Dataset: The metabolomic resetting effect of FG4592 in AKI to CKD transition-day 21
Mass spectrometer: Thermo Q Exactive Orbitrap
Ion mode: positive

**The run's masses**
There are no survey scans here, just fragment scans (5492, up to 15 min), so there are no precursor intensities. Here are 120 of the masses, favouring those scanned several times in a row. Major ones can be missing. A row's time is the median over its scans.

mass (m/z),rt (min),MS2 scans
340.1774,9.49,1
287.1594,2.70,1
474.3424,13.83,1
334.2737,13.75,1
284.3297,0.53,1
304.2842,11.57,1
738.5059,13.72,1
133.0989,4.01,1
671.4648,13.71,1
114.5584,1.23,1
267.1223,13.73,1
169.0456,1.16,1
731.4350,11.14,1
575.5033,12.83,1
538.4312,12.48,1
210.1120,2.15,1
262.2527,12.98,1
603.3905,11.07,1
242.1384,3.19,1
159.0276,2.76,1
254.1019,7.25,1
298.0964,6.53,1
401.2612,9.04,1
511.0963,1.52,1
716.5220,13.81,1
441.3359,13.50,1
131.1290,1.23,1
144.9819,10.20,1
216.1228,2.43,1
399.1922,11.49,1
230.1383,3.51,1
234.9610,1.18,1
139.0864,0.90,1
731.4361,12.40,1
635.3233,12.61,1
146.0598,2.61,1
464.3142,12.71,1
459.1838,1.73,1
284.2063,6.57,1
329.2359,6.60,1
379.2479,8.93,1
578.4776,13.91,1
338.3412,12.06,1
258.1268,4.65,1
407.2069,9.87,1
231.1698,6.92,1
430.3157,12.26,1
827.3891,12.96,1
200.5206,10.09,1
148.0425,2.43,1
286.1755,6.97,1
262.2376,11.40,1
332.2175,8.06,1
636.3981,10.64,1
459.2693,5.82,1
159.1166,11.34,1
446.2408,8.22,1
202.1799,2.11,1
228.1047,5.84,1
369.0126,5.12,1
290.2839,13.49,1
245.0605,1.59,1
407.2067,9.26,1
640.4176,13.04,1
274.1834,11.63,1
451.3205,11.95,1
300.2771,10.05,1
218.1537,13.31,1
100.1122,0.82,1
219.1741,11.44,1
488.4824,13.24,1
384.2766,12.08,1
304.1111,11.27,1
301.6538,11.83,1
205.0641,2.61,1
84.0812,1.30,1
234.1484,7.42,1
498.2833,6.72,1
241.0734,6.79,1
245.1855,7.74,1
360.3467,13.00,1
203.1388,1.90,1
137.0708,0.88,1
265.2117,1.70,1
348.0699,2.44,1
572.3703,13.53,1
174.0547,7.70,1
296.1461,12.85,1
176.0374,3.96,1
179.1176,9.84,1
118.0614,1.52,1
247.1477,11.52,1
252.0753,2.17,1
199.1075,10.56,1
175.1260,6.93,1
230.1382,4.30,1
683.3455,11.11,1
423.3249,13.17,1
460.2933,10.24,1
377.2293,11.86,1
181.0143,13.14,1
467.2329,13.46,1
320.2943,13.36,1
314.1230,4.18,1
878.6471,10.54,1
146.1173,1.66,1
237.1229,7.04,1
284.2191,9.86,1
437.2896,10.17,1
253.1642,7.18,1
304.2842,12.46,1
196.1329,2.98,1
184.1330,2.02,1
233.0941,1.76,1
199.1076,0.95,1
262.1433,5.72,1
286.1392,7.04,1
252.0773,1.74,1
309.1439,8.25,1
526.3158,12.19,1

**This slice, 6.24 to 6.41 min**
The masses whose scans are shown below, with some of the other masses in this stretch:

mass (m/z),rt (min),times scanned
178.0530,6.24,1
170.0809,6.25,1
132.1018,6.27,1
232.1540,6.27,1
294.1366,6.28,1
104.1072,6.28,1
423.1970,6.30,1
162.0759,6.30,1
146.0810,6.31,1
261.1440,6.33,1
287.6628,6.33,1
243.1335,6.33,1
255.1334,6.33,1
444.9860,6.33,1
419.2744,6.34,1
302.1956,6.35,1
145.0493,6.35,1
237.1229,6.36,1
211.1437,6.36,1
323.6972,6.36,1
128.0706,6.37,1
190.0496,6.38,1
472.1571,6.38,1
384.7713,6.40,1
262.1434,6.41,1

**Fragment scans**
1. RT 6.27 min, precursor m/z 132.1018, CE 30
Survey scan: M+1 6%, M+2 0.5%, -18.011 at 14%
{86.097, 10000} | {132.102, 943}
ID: Tentatively Isoleucine, CCC(C)C(N)C(=O)O or a related isomer (C6H13NO2, [M+H]+). Confidence 0.61. Class: Carboxylic acids and derivatives.
Fragment ions:
  86.097 C5H12N+ (CH2O2 lost)
  132.102 C6H14NO2+ precursor

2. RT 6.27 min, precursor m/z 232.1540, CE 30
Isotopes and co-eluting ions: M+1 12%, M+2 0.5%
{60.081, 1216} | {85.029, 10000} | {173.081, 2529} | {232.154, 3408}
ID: C11H21NO4, seen as [M+H]+: CAR 4:0. Class: acylcarnitine.
Fragment ions:
  60.081 C3H10N+
  85.029 C4H5O2+
  173.081 C8H13O4+ (C3H9N lost)
  232.154 C11H22NO4+ precursor

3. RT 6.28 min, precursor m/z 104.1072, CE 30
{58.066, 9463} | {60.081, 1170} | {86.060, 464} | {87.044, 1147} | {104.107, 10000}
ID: Ion formula C5H14NO+; adduct and structure open. Confidence 1.00. Class: Organonitrogen compounds.
Fragment ions:
  58.066 C3H8N+ (C2H6O lost)
  60.081 C3H10N+ (C2H4O lost)
  104.107 C5H14NO+ precursor

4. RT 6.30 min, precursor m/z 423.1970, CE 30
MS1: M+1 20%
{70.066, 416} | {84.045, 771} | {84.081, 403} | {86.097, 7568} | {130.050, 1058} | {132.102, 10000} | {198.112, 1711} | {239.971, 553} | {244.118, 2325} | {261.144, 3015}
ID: Likely formula C17H30N2O10 ([M+H]+, ion C17H31N2O10+). Confidence 0.96. Class: Carboxylic acids and derivatives.
Fragment ions:
  70.066 C4H8N+
  84.045 C4H6NO+
  84.081 C5H10N+
  86.097 C5H12N+
  130.050 C5H8NO3+
  132.102 C6H14NO2+
  198.112 C10H16NO3+
  244.118 C11H18NO5+
  261.144 C11H21N2O5+

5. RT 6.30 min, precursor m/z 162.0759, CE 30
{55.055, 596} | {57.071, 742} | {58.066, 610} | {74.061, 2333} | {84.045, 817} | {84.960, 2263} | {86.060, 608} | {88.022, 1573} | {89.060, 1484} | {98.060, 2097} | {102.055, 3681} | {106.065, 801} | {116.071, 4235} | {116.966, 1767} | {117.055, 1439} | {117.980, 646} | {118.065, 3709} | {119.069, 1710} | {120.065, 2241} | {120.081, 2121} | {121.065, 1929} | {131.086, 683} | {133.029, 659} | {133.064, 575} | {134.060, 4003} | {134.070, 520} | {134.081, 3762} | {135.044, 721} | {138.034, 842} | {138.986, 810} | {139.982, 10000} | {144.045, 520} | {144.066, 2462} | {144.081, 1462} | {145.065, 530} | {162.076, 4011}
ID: Likely formula C6H11NO4 ([M+H]+, ion C6H12NO4+). The spectrum may be mixed.

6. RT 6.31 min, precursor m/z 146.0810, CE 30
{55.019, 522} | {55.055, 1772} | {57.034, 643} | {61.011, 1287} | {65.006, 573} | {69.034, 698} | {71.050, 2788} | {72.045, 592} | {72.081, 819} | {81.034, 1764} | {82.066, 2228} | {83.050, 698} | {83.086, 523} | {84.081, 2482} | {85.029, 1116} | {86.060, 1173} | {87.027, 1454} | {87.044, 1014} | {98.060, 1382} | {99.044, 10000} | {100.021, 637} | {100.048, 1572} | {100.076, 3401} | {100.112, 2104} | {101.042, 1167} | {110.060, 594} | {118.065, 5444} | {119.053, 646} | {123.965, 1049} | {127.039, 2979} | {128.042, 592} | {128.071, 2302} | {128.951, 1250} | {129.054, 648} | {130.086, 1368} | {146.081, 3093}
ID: Ion formula C6H12NO3+; adduct and structure open. Confidence 0.98.
Fragment ions:
  55.019 C3H3O+ (C3H9NO2 lost)
  55.055 C4H7+ (C2H5NO3 lost)
  57.034 C3H5O+ (C3H7NO2 lost)
  69.034 C4H5O+ (C2H7NO2 lost)
  71.050 C4H7O+ (C2H5NO2 lost)
  72.045 C3H6NO+ (C3H6O2 lost)
  72.081 C4H10N+ (C2H2O3 lost)
  81.034 C5H5O+
  82.066 C5H8N+ (CH2O2 + H2O lost)
  83.050 C5H7O+ (CH5NO2 lost)
  84.081 C5H10N+ (CH2O3 lost)
  85.029 C4H5O2+ (C2H7NO lost)
  86.060 C4H8NO+ (C2H4O2 lost)
  87.044 C4H7O2+ (C2H5NO lost)
  98.060 C5H8NO+ (CH4O2 lost)
  99.044 C5H7O2+ (CH5NO lost)
  100.076 C5H10NO+ (CH2O2 lost)
  110.060 C6H8NO+ (2 H2O lost)
  128.071 C6H10NO2+ (H2O lost)
  129.054 C6H9O3+ (NH3 lost)
  146.081 C6H12NO3+ precursor

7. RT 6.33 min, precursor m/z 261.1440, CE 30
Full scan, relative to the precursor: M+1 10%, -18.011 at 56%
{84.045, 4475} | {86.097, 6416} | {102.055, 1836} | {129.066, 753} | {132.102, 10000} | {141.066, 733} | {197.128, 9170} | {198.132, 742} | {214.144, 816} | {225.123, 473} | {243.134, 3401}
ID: Ion formula C11H21N2O5+; adduct and structure open. Confidence 1.00. Class: Carboxylic acids and derivatives.
Fragment ions:
  84.045 C4H6NO+
  86.097 C5H12N+
  102.055 C4H8NO2+
  129.066 C5H9N2O2+
  132.102 C6H14NO2+
  141.066 C6H9N2O2+
  197.128 C10H17N2O2+ (CH2O2 + H2O lost)
  243.134 C11H19N2O4+ (H2O lost)

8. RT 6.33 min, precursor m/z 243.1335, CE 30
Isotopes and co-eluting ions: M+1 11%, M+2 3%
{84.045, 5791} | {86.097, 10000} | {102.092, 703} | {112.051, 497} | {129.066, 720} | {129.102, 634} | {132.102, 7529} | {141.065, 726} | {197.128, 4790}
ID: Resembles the [M+H]+ spectrum of Pyroglutamylvaline (CC(C)C(NC(=O)C1CCC(=O)N1)C(=O)O, m/z 229.1183); the precursor differs by +CH2. Likely C11H18N2O4, observed as [M+H]+. Suggests one more CH2 (methylated form or homolog). The scaffold is a hypothesis.
Fragment ions:
  84.045 C4H6NO+
  86.097 C5H12N+
  129.066 C5H9N2O2+
  132.102 C6H14NO2+
  197.128 C10H17N2O2+ (CH2O2 lost)

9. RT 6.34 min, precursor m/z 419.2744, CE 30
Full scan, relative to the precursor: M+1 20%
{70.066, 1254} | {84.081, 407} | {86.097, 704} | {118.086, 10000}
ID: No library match. Candidate ion formulas, none certain: C20H39N2O7+ 0.87. The first would be C20H38N2O7 as [M+H]+. If C20H39N2O7+: fragment formulas: 118.086 C5H12NO2+, 86.097 C5H12N+, 84.081 C5H10N+, 70.066 C4H8N+.

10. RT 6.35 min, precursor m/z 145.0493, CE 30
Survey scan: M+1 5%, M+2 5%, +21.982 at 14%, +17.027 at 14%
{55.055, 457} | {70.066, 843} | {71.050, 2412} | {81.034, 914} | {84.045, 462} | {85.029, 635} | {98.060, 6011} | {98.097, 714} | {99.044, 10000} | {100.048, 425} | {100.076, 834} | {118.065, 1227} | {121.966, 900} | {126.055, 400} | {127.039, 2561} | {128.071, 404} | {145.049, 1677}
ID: Ion formula C6H9O4+; adduct and structure open. Confidence 1.00.
Fragment ions:
  55.055 C4H7+ (C2H2O4 lost)
  71.050 C4H7O+ (C2H2O3 lost)
  81.034 C5H5O+ (CH2O2 + H2O lost)
  85.029 C4H5O2+ (C2H4O2 lost)
  99.044 C5H7O2+ (CH2O2 lost)
  127.039 C6H7O3+ (H2O lost)
  145.049 C6H9O4+ precursor

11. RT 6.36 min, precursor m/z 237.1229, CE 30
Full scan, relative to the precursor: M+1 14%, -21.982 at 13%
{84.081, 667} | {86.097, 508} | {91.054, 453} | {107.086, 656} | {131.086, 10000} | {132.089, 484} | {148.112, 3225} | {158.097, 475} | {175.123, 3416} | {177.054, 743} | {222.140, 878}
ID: Ion formula C12H17N2O3+; adduct and structure open. Confidence 1.00.
Fragment ions:
  84.081 C5H10N+
  86.097 C5H12N+
  91.054 C7H7+
  107.086 C8H11+
  131.086 C10H11+
  148.112 C10H14N+ (C2H3NO3 lost)
  158.097 C11H12N+ (CH5NO3 lost)
  175.123 C11H15N2+ (CH2O3 lost)
  177.054 C10H9O3+ (C2H8N2 lost)

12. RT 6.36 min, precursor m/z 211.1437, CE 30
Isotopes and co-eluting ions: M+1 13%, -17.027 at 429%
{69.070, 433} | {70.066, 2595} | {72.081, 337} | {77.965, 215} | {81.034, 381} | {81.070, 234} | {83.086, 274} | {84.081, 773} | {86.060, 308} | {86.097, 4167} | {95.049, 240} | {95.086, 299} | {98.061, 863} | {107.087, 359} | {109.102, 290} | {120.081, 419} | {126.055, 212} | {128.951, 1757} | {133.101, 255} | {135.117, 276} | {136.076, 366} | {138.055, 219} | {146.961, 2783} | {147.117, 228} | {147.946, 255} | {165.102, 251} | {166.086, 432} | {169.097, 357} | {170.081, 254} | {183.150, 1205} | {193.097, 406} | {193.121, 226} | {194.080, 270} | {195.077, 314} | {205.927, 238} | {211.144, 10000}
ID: Likely formula C11H18N2O2 ([M+H]+, ion C11H19N2O2+). Confidence 0.94. Class: Carboxylic acids and derivatives.
Ranked candidates for C11H18N2O2 [M+H]+:
  11% Cyclo(proline-leucine), CC(C)CC1NC(=O)C2CCCN2C1=O
  89% other
Fragment ions:
  69.070 C5H9+
  70.066 C4H8N+
  72.081 C4H10N+
  81.034 C5H5O+
  81.070 C6H9+
  83.086 C6H11+
  84.081 C5H10N+
  86.060 C4H8NO+
  86.097 C5H12N+
  95.049 C6H7O+
  95.086 C7H11+
  98.061 C5H8NO+
  107.087 C8H11+
  109.102 C8H13+
  120.081 C8H10N+ (C3H9NO2 lost)
  126.055 C6H8NO2+ (C5H11N lost)
  133.101 C10H13+ (CH6N2O2 lost)
  135.117 C10H15+ (CH4N2O2 lost)
  136.076 C8H10NO+ (C3H9NO lost)
  138.055 C7H8NO2+ (C4H11N lost)
  165.102 C9H13N2O+ (C2H6O lost)
  166.086 C9H12NO2+ (C2H7N lost)
  169.097 C8H13N2O2+ (C3H6 lost)
  183.150 C10H19N2O+ (CO lost)
  211.144 C11H19N2O2+ precursor

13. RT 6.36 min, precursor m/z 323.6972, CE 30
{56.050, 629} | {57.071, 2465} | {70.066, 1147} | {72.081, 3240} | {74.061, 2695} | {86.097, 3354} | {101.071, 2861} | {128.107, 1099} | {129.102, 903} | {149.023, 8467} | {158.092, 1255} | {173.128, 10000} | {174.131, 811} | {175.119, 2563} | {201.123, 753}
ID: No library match. Formula: undetermined. Small ions: 101.071 C4H9N2O+, 86.097 C5H12N+, 74.061 C3H8NO+, 72.081 C4H10N+, 70.066 C4H8N+. The spectrum may be mixed.

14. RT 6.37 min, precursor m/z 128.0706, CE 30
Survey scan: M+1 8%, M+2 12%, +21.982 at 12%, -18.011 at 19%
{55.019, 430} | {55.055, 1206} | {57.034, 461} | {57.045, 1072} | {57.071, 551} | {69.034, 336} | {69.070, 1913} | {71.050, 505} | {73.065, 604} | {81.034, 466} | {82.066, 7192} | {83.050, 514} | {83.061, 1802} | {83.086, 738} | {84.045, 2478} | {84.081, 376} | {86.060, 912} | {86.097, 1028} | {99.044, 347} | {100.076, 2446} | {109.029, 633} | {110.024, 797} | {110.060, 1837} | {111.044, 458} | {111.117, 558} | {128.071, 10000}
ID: Tentative composition C6H10NO2+. Confidence 0.81.
Fragment ions:
  55.019 C3H3O+ (C3H7NO lost)
  55.055 C4H7+ (C2H3NO2 lost)
  57.034 C3H5O+ (C3H5NO lost)
  57.071 C4H9+ (C2HNO2 lost)
  69.034 C4H5O+ (C2H5NO lost)
  69.070 C5H9+ (CHNO2 lost)
  71.050 C4H7O+ (C2H3NO lost)
  73.065 C4H9O+ (C2HNO lost)
  81.034 C5H5O+ (CH5NO lost)
  82.066 C5H8N+ (CH2O2 lost)
  83.050 C5H7O+ (CH3NO lost)
  84.045 C4H6NO+ (C2H4O lost)
  84.081 C5H10N+ (CO2 lost)
  86.060 C4H8NO+ (C2H2O lost)
  99.044 C5H7O2+ (CH3N lost)
  100.076 C5H10NO+ (CO lost)
  110.060 C6H8NO+ (H2O lost)
  111.044 C6H7O2+ (NH3 lost)
  128.071 C6H10NO2+ precursor

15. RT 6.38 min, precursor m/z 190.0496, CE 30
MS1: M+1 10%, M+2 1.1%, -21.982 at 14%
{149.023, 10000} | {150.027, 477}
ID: Tentative composition C10H8NO3+. Confidence 0.57.
Fragment ions:
  149.023 C8H5O3+ (C2H3N lost)

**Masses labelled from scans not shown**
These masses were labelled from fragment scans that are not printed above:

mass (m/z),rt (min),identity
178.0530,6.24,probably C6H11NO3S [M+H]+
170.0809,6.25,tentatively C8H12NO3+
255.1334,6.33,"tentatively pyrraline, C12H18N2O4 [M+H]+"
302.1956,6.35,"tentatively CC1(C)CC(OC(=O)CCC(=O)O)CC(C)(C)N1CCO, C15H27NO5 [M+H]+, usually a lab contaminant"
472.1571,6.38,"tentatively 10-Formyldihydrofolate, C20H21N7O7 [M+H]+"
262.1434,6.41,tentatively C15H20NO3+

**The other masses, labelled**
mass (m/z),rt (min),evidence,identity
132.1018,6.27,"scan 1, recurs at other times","tentatively Isoleucine or an isomer, C6H13NO2 [M+H]+ (perhaps background, or a peak's tail)"
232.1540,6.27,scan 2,"putatively CAR 4:0, C11H21NO4 [M+H]+"
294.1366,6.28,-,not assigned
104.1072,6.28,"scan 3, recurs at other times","C5H14NO+ (perhaps background, or a peak's tail)"
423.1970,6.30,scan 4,probably C17H30N2O10 [M+H]+
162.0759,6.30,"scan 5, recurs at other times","probably C6H11NO4 [M+H]+ (the spectrum may be mixed) (perhaps background, or a peak's tail)"
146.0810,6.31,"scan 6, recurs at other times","C6H12NO3+ (perhaps background, or a peak's tail)"
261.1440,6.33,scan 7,C11H21N2O5+
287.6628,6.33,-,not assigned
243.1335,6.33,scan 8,probably C11H18N2O4 [M+H]+
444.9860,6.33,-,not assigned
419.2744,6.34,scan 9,not assigned
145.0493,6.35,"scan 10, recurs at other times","C6H9O4+ (perhaps background, or a peak's tail)"
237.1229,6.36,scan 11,C12H17N2O3+
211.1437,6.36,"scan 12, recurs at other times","probably C11H18N2O2 [M+H]+ (perhaps background, or a peak's tail)"
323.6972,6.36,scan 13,not assigned
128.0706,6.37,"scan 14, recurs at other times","tentatively C6H10NO2+ (perhaps background, or a peak's tail)"
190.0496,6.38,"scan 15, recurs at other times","tentatively C10H8NO3+ (perhaps background, or a peak's tail)"
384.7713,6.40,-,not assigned